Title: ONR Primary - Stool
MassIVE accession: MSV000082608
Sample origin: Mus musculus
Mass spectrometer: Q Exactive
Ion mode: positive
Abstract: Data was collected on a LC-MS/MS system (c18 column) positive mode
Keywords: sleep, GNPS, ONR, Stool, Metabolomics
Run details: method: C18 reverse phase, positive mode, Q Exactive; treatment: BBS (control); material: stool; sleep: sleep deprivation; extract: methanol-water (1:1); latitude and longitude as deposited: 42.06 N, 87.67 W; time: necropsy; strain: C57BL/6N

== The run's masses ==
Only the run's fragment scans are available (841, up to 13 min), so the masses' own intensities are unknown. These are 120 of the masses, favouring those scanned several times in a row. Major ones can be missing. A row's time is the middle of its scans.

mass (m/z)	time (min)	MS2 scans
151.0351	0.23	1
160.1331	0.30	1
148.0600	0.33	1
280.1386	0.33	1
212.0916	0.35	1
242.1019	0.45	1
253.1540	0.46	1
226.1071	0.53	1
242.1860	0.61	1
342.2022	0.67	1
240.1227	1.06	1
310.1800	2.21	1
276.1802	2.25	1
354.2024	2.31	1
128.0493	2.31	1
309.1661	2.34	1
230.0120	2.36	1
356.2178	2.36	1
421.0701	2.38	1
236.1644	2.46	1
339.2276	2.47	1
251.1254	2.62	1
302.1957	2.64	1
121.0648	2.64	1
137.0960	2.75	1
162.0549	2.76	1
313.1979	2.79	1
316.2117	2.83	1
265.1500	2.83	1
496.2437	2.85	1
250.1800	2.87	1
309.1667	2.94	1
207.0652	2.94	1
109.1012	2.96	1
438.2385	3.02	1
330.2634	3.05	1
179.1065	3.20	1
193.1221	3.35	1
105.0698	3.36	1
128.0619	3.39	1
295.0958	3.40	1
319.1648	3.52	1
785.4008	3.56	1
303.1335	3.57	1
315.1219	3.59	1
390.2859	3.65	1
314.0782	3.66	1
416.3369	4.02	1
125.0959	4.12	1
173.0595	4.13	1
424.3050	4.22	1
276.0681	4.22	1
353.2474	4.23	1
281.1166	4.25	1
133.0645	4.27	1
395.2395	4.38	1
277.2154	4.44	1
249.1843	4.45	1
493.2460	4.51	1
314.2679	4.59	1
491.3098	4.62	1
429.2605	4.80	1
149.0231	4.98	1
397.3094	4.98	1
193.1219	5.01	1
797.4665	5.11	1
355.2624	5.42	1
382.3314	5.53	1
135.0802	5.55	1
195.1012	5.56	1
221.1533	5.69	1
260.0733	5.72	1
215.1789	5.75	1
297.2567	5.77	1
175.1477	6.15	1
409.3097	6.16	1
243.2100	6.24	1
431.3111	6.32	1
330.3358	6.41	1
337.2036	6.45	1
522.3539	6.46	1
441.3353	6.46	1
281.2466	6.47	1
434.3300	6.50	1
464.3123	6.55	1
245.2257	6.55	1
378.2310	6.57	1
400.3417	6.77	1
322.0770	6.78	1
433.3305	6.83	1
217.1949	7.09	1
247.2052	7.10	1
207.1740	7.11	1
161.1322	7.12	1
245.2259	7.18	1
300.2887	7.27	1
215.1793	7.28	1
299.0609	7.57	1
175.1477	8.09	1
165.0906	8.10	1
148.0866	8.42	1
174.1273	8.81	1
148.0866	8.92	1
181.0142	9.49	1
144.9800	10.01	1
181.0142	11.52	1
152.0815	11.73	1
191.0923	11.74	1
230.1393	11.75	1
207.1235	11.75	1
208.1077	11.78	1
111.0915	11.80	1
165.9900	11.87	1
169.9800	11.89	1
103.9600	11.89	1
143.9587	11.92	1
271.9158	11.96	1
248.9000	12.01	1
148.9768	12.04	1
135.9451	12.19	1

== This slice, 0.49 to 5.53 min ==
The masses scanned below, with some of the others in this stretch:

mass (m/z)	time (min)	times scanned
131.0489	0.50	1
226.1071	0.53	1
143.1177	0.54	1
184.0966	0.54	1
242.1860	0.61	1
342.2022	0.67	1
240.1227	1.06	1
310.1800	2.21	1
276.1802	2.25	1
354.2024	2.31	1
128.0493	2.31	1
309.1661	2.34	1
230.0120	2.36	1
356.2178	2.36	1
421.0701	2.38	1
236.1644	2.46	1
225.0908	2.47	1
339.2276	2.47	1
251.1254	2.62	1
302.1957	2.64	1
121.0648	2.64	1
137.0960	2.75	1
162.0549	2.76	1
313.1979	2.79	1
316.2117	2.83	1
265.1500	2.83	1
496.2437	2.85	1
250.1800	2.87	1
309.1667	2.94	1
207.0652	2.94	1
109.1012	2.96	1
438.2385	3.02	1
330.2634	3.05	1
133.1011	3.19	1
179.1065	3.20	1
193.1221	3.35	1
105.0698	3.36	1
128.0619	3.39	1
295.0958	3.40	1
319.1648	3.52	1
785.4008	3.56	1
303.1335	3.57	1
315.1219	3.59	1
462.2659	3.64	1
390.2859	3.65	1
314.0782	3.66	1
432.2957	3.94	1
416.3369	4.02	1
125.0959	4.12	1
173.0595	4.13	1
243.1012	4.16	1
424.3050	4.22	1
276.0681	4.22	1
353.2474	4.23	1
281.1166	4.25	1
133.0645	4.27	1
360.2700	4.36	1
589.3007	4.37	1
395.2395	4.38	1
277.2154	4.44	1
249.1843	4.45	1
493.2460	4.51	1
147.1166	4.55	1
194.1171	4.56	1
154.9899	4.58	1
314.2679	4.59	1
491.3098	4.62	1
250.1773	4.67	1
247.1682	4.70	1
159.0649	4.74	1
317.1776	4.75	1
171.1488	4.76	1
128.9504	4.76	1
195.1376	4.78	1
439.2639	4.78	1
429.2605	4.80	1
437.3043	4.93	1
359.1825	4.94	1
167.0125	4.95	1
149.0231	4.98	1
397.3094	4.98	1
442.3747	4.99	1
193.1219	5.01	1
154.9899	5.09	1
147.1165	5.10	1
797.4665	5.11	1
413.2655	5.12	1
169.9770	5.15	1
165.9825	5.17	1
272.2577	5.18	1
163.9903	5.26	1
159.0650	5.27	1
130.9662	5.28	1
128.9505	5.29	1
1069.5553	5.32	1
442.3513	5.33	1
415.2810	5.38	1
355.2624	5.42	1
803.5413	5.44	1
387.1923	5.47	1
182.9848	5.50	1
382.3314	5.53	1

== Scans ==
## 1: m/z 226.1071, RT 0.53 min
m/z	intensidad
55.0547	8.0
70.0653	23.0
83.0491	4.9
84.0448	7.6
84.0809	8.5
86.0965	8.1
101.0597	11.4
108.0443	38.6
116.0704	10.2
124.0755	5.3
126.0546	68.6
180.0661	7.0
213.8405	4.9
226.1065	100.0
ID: Composition C11H16NO4+; not identified further. Confidence 1.00.
Assigned peaks: 55.0547 C4H7+ | 70.0653 C4H8N+ | 83.0491 C5H7O+ | 84.0448 C4H6NO+ | 84.0809 C5H10N+ | 86.0965 C5H12N+ | 101.0597 C5H9O2+ | 108.0443 C6H6NO+ | 116.0704 C5H10NO2+ | 124.0755 C7H10NO+ | 126.0546 C6H8NO2+ | 180.0661 C9H10NO3+ | 226.1065 C11H16NO4+ (precursor)

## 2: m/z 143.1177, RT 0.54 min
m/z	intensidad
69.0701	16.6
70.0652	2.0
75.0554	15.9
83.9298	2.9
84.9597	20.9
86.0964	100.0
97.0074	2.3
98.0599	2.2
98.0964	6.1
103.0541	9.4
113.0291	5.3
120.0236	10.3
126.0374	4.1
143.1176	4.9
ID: Likely formula C7H14N2O ([M+H]+, ion C7H15N2O+). Confidence 0.90. Likely class: Carboxylic acids and derivatives.
Assigned peaks: 69.0701 C5H9+ | 75.0554 C2H7N2O+ | 86.0964 C5H12N+ | 98.0964 C6H12N+ | 143.1176 C7H15N2O+ (precursor)

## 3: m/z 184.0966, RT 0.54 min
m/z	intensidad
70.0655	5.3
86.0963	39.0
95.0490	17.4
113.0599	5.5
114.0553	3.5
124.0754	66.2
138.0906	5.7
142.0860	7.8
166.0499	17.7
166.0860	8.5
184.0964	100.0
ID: Composition C9H14NO3+; not identified further. Confidence 1.00.
Assigned peaks: 70.0655 C4H8N+ | 86.0963 C5H12N+ | 95.0490 C6H7O+ | 113.0599 C6H9O2+ | 114.0553 C5H8NO2+ | 124.0754 C7H10NO+ | 138.0906 C8H12NO+ | 142.0860 C7H12NO2+ | 166.0860 C9H12NO2+ | 184.0964 C9H14NO3+ (precursor)

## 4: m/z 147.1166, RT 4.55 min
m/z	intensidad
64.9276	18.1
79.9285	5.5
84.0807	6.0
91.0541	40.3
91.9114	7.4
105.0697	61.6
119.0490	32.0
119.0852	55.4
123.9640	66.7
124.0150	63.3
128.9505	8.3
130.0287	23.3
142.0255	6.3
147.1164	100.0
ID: Tentative composition C11H15+.

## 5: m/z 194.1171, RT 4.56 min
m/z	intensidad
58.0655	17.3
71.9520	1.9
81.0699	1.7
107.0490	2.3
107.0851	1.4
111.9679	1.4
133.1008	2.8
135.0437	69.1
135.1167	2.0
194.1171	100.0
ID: Tentatively (4-carboxyphenyl)methyl-trimethylazanium, C[N+](C)(C)Cc1ccc(C(=O)O)cc1 or a related isomer (C11H16NO2, [M]+). Confidence 0.52.
Structure candidates for C11H16NO2 [M]+, most likely first: (4-carboxyphenyl)methyl-trimethylazanium, C[N+](C)(C)Cc1ccc(C(=O)O)cc1, p=0.50 | (3-carboxyphenyl)methyl-trimethylazanium, C[N+](C)(C)Cc1cccc(C(=O)O)c1, p=0.06 | none of these, p=0.44
Assigned peaks: 58.0655 C3H8N+ | 133.1008 C10H13+ | 135.0437 C8H7O2+ | 194.1171 C11H16NO2+ (precursor)

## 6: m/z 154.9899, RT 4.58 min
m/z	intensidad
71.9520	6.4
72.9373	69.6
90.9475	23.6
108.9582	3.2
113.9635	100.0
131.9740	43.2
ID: Likely inorganic or metal-containing ion. Confidence 0.80.

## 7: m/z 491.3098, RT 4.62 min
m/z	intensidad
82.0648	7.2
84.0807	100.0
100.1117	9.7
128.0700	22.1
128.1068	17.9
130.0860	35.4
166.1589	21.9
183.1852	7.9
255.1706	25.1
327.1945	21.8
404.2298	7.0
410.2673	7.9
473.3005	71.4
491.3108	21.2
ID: Tentative composition C27H43N2O6+. Confidence 0.77.
Assigned peaks: 82.0648 C5H8N+ | 84.0807 C5H10N+ | 100.1117 C6H14N+ | 128.0700 C6H10NO2+ | 128.1068 C7H14NO+ | 130.0860 C6H12NO2+ | 166.1589 C11H20N+ | 183.1852 C11H23N2+ | 255.1706 C13H23N2O3+ | 327.1945 C21H27O3+ | 410.2673 C26H36NO3+ | 473.3005 C27H41N2O5+ | 491.3108 C27H43N2O6+ (precursor)

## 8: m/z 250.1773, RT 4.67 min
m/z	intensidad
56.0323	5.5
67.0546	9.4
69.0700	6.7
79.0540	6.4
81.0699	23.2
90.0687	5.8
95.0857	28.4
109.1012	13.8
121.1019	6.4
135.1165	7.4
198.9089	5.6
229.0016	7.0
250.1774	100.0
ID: Likely formula C13H25NO2 ([M+Na]+, ion C13H25NNaO2+). Another ion of the same compound would help confirm this. Confidence 0.80.
Assigned peaks: 67.0546 C5H7+ | 69.0700 C5H9+ | 79.0540 C6H7+ | 81.0699 C6H9+ | 95.0857 C7H11+ | 109.1012 C8H13+ | 121.1019 C9H13+ | 135.1165 C10H15+ | 250.1774 C13H25NNaO2+ (precursor)

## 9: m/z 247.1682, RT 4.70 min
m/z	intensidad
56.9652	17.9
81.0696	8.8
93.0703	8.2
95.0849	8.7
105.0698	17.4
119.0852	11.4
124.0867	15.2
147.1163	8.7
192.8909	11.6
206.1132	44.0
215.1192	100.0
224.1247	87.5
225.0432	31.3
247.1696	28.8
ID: Composition C16H23O2+; not identified further. This scan alone may not settle the call. Some main peaks are unassigned, so the spectrum may be mixed.

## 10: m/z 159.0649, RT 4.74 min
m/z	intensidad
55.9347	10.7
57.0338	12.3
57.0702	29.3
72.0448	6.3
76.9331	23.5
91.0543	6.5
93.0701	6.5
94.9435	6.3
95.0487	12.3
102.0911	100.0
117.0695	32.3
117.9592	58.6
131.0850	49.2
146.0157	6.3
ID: Likely inorganic or metal-containing ion. This scan alone may not settle the call. Confidence 0.78.

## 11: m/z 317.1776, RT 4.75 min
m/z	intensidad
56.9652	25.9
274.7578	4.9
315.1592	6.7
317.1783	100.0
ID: Tentative composition C19H26ClN2+. Another ion of the same compound would help confirm this.

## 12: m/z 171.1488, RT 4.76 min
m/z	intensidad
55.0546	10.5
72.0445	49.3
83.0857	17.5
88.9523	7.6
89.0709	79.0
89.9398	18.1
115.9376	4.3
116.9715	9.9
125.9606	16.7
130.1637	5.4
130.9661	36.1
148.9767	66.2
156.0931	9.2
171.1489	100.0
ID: [M+H]+ of C9H18N2O; best candidate, uncertain: 3-Cyclohexyl-1,1-dimethylurea, CN(C)C(=O)NC1CCCCC1.

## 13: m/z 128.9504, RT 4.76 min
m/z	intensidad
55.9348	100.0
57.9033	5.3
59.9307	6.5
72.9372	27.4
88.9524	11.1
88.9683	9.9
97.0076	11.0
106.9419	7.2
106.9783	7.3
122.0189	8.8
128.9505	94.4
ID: Likely inorganic or metal-containing ion. Confidence 0.80.

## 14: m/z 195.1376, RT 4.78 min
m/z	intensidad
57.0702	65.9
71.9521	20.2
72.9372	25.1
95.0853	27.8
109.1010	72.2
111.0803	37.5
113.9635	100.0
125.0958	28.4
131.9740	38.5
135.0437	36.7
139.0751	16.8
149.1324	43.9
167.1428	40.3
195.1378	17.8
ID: Likely formula C12H18O2 ([M+H]+, ion C12H19O2+). Confidence 0.73.
Assigned peaks: 57.0702 C4H9+ | 95.0853 C7H11+ | 109.1010 C8H13+ | 111.0803 C7H11O+ | 125.0958 C8H13O+ | 139.0751 C8H11O2+ | 149.1324 C11H17+ | 167.1428 C11H19O+ | 195.1378 C12H19O2+ (precursor)

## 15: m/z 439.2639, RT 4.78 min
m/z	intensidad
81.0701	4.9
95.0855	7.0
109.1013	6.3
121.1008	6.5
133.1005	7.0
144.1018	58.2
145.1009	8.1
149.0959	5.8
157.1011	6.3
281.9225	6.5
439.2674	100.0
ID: Fragments with one fitting formula: 157.1011 C12H13+, 149.0959 C10H13O+, 145.1009 C11H13+, 144.1018 C7H14NO2+, 133.1005 C10H13+, 121.1008 C9H13+, 109.1013 C8H13+, 95.0855 C7H11+, 81.0701 C6H9+. Ranked ion formulas (unconfirmed): C19H39N2O9+ 0.46.

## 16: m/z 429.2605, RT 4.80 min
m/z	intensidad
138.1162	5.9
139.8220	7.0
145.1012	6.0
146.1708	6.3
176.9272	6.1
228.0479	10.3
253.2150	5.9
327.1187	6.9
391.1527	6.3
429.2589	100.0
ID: Tentative composition C24H38NaO5+. This scan alone may not settle the call.

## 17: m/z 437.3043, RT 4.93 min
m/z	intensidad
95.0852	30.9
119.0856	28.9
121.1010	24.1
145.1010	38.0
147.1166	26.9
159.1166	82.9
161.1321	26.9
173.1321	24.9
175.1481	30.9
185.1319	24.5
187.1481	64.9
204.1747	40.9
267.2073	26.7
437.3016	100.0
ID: Fragments with one fitting formula: 173.1321 C13H17+, 161.1321 C12H17+, 159.1166 C12H15+, 147.1166 C11H15+, 145.1010 C11H13+, 121.1010 C9H13+, 119.0856 C9H11+, 95.0852 C7H11+.

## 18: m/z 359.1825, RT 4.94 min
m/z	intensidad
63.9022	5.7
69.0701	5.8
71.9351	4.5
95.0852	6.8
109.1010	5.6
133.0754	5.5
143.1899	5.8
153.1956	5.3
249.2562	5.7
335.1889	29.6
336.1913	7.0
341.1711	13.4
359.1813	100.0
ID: Tentative composition C19H28NaO5+.

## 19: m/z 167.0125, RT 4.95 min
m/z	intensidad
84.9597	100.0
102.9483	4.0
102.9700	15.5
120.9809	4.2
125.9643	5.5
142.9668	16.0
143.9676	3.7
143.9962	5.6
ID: Likely inorganic or metal-containing ion. Confidence 0.80.

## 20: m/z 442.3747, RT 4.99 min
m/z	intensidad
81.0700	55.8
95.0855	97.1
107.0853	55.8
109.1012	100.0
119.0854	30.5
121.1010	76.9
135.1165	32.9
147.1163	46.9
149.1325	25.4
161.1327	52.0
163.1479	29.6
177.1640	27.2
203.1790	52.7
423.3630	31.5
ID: Composition C30H49O2+; not identified further. Confidence 0.93. Likely class: Prenol lipids. What was isolated is the M+1 isotope of that ion.

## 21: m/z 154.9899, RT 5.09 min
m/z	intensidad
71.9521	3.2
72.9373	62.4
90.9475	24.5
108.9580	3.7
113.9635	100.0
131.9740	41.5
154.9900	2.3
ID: Likely inorganic or metal-containing ion. Confidence 0.80.

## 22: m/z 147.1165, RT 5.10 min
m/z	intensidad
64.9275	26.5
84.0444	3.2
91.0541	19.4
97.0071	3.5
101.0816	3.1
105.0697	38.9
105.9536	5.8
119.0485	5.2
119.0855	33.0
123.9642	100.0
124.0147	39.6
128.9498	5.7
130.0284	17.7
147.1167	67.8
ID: Tentative composition C11H15+. Some main peaks are unassigned, so the spectrum may be mixed.

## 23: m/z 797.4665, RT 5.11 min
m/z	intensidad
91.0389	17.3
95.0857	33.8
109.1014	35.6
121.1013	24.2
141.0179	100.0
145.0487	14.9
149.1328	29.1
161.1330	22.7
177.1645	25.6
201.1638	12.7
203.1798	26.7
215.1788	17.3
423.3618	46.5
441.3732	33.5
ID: Tentatively Soyasaponin III, CC1(C)CC(O)C2(C)CCC3(C)C(=CCC4C5(C)CCC(OC6OC(C(=O)O)C(O)C(O)C6OC6OC(CO)C(O)C(O)C6O)C(C)(CO)C5CCC43C)C2C1 or a related isomer (C42H68O14, [M+H]+). Confidence 0.52.
Structure candidates for C42H68O14 [M+H]+, most likely first: Soyasaponin III, CC1(C)CC(O)C2(C)CCC3(C)C(=CCC4C5(C)CCC(OC6OC(C(=O)O)C(O)C(O)C6OC6OC(CO)C(O)C(O)C6O)C(C)(CO)C5CCC43C)C2C1, p=0.29 | none of these, p=0.71
Assigned peaks: 91.0389 C3H7O3+ | 95.0857 C7H11+ | 109.1014 C8H13+ | 121.1013 C9H13+ | 141.0179 C6H5O4+ | 145.0487 C6H9O4+ | 149.1328 C11H17+ | 161.1330 C12H17+ | 177.1645 C13H21+ | 201.1638 C15H21+ | 203.1798 C15H23+ | 215.1788 C16H23+ | 423.3618 C30H47O+ | 441.3732 C30H49O2+

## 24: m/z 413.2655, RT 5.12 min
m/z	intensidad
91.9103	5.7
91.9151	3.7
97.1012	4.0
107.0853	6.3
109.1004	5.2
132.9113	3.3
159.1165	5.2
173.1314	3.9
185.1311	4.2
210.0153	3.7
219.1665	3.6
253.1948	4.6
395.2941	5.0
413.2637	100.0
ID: Likely formula C24H38O4 ([M+Na]+, ion C24H38NaO4+).

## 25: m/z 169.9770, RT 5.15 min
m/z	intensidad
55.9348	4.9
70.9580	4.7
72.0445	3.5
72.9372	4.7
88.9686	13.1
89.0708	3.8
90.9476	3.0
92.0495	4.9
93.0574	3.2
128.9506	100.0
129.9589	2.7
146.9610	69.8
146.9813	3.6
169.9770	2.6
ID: Likely inorganic or metal-containing ion. Confidence 0.80.

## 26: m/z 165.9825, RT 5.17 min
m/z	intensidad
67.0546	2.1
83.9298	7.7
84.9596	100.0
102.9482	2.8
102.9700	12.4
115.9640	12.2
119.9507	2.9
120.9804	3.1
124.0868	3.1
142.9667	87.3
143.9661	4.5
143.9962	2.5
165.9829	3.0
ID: Likely inorganic or metal-containing ion. Confidence 0.80.

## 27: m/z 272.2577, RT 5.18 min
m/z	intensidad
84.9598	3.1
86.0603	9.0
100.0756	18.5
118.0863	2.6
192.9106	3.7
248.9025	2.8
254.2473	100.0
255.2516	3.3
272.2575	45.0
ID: Likely formula C16H33NO2 ([M+H]+, ion C16H34NO2+). Confidence 0.80.
Structure candidates for C16H33NO2 [M+H]+, most likely first: CCCCCCCCCCCCN1CCOC(O)C1 (in silico), p=0.11 | none of these, p=0.89
Assigned peaks: 86.0603 C4H8NO+ | 100.0756 C5H10NO+ | 254.2473 C16H32NO+ | 272.2575 C16H34NO2+ (precursor)

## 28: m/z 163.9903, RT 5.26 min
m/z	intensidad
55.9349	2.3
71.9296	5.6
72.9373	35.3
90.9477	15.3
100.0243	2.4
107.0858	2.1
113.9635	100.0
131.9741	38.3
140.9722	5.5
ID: Likely inorganic or metal-containing ion. Confidence 0.80.

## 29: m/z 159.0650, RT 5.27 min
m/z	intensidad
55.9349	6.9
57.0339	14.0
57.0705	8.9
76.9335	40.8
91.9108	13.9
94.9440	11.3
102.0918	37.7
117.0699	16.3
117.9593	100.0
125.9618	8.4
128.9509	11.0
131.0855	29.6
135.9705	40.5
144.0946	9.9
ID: Likely inorganic or metal-containing ion. This scan alone may not settle the call. Confidence 0.78.

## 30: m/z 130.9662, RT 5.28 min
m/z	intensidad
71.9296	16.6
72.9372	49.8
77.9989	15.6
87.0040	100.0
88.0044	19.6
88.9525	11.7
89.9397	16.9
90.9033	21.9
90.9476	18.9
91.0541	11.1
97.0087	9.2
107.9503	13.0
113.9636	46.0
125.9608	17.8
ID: Likely inorganic or metal-containing ion. Confidence 0.80.

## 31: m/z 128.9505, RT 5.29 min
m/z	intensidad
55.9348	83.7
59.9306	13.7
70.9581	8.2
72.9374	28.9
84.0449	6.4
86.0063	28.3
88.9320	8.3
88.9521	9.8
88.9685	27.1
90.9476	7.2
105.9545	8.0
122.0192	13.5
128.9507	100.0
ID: Likely inorganic or metal-containing ion. Confidence 0.80.

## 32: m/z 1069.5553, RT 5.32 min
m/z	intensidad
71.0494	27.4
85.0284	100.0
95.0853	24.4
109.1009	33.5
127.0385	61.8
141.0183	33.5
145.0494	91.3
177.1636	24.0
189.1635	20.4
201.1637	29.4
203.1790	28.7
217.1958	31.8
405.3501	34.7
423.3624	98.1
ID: [M+H]+ of C54H84O21; probably Soyasaponin bg, CC1=C(O)C(=O)CC(OC2CC(C)(C)CC3C4=CCC5C6(C)CCC(OC7OC(C(=O)O)C(O)C(O)C7OC7OC(CO)C(O)C(O)C7OC7OC(C)C(O)C(O)C7O)C(C)(CO)C6CCC5(C)C4(C)CCC23C)O1 or a near isomer. Confidence 0.89.
Structure candidates, most likely first: Soyasaponin bg, CC1=C(O)C(=O)CC(OC2CC(C)(C)CC3C4=CCC5C6(C)CCC(OC7OC(C(=O)O)C(O)C(O)C7OC7OC(CO)C(O)C(O)C7OC7OC(C)C(O)C(O)C7O)C(C)(CO)C6CCC5(C)C4(C)CCC23C)O1 as [M+H]+, p=0.21 | Primulic acid, CC1OC(OC2C(OC3CCC4(C)C(CCC5(C)C4CC=C4C6CC(C)(C)CCC6(CO)C(O)CC45C)C3(C)C)OC(C(=O)O)C(OC3OC(COC4OC(CO)C(O)C(O)C4O)C(O)C(O)C3O)C2O)C(O)C(O)C1O as [M+H-2H2O]+, p=0.03 | none of these, p=0.76
Assigned peaks: 71.0494 C4H7O+ | 85.0284 C4H5O2+ | 95.0853 C7H11+ | 109.1009 C8H13+ | 127.0385 C6H7O3+ | 141.0183 C6H5O4+ | 145.0494 C6H9O4+ | 177.1636 C13H21+ | 189.1635 C14H21+ | 201.1637 C15H21+ | 203.1790 C15H23+ | 405.3501 C30H45+ | 423.3624 C30H47O+

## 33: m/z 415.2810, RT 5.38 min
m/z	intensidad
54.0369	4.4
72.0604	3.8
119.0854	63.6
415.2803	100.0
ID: Tentative composition C24H40NaO4+. Confidence 0.64.
Assigned peaks: 119.0854 C9H11+ | 415.2803 C24H40NaO4+ (precursor)

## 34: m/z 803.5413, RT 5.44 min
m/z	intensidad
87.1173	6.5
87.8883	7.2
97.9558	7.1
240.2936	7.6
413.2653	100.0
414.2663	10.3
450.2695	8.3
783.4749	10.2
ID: Tentative composition C48H76NaO8+. Confidence 0.82. Likely class: Steroids and steroid derivatives.
Assigned peaks: 87.1173 C6H15+ | 413.2653 C24H38NaO4+

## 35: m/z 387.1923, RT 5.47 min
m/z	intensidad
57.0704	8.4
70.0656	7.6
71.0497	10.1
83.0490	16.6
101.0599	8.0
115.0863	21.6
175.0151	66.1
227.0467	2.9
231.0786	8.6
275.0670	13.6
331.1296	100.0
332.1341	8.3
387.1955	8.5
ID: Tentative composition C21H27N2O5+. Confidence 0.75.
Assigned peaks: 57.0704 C4H9+ | 70.0656 C4H8N+ | 71.0497 C4H7O+ | 83.0490 C5H7O+ | 101.0599 C5H9O2+ | 115.0863 C5H11N2O+ | 275.0670 C13H11N2O5+ | 331.1296 C17H19N2O5+ | 387.1955 C21H27N2O5+ (precursor)

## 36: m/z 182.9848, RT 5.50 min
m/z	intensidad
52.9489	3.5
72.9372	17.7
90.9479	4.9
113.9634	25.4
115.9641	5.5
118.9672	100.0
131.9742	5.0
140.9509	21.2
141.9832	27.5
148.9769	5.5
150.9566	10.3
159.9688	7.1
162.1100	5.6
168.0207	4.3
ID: Likely inorganic or metal-containing ion. Confidence 0.80.

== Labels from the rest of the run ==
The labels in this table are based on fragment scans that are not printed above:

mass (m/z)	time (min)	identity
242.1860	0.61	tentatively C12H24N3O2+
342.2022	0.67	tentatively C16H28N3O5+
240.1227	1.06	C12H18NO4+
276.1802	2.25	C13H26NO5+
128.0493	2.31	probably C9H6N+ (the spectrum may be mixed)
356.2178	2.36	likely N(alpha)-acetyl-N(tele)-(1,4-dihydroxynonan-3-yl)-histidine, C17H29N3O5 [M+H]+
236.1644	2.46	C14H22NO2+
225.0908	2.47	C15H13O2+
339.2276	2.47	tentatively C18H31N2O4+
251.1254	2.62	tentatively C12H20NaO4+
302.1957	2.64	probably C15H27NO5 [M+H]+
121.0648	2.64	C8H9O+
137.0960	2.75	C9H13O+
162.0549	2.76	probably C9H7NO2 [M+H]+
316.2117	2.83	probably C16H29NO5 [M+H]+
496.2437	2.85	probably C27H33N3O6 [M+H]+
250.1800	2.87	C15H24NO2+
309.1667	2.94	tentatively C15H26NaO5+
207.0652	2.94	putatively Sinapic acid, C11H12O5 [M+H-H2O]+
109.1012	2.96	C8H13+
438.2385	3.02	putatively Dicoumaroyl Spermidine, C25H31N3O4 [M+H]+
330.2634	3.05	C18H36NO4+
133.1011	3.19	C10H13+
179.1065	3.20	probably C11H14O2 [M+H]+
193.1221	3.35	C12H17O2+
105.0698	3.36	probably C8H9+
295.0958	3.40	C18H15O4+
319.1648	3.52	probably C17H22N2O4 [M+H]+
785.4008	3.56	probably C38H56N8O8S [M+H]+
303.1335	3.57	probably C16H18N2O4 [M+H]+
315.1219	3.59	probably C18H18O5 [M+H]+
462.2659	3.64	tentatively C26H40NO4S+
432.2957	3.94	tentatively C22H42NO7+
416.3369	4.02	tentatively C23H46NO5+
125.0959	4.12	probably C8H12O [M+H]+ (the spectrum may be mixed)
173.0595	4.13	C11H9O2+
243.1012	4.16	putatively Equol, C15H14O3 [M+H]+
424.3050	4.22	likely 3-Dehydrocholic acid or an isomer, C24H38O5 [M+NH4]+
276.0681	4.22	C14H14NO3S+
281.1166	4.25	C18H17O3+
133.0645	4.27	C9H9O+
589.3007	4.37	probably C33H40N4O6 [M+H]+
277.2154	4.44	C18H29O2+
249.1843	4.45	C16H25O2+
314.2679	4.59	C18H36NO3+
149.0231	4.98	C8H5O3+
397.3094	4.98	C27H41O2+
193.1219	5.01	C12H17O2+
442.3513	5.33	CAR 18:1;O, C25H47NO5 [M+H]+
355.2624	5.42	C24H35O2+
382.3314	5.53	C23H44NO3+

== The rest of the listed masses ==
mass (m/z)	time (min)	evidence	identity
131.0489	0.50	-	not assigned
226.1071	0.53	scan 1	C11H16NO4+
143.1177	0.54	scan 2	probably C7H14N2O [M+H]+
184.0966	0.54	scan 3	C9H14NO3+
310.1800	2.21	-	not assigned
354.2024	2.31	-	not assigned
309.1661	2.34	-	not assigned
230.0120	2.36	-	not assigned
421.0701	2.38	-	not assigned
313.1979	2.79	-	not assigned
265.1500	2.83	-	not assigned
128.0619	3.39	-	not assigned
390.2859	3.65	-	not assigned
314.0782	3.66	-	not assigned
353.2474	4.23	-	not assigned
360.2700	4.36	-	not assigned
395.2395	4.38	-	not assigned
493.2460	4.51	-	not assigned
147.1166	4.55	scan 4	tentatively C11H15+
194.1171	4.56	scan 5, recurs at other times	tentatively (4-carboxyphenyl)methyl-trimethylazanium or an isomer, C11H16NO2 [M]+, usually a lab contaminant (perhaps background, or a peak's tail)
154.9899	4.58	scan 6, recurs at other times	probably an inorganic or metal-containing ion (perhaps background, or a peak's tail)
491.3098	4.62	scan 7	tentatively C27H43N2O6+
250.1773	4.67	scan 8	probably C13H25NO2 [M+Na]+
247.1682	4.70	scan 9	probably C16H23O2+ (the spectrum may be mixed)
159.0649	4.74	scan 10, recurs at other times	probably an inorganic or metal-containing ion (perhaps background, or a peak's tail)
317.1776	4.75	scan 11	tentatively C19H26ClN2+
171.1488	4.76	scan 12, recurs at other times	tentatively 3-Cyclohexyl-1,1-dimethylurea, C9H18N2O [M+H]+ (perhaps background, or a peak's tail)
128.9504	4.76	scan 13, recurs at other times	probably an inorganic or metal-containing ion (perhaps background, or a peak's tail)
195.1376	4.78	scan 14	probably C12H18O2 [M+H]+
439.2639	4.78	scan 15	not assigned
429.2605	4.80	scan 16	tentatively C24H38NaO5+
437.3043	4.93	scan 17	not assigned
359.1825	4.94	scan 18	tentatively C19H28NaO5+
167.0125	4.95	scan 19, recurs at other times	probably an inorganic or metal-containing ion (perhaps background, or a peak's tail)
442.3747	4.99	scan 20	perhaps an isotope peak of C30H49O2+
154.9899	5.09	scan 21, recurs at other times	probably an inorganic or metal-containing ion (perhaps background, or a peak's tail)
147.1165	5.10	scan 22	tentatively C11H15+ (the spectrum may be mixed)
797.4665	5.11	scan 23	tentatively Soyasaponin III or an isomer, C42H68O14 [M+H]+
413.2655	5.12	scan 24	probably C24H38O4 [M+Na]+
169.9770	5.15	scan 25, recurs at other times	probably an inorganic or metal-containing ion (perhaps background, or a peak's tail)
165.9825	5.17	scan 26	probably an inorganic or metal-containing ion
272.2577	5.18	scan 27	probably C16H33NO2 [M+H]+
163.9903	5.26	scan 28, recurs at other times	probably an inorganic or metal-containing ion (perhaps background, or a peak's tail)
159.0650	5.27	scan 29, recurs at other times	probably an inorganic or metal-containing ion (perhaps background, or a peak's tail)
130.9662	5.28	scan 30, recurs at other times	probably an inorganic or metal-containing ion (perhaps background, or a peak's tail)
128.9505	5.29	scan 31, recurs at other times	probably an inorganic or metal-containing ion (perhaps background, or a peak's tail)
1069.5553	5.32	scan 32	likely Soyasaponin bg or an isomer, C54H84O21 [M+H]+
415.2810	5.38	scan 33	tentatively C24H40NaO4+
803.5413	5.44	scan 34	tentatively C48H76NaO8+
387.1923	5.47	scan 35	tentatively C21H27N2O5+
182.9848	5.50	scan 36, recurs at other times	probably an inorganic or metal-containing ion (perhaps background, or a peak's tail)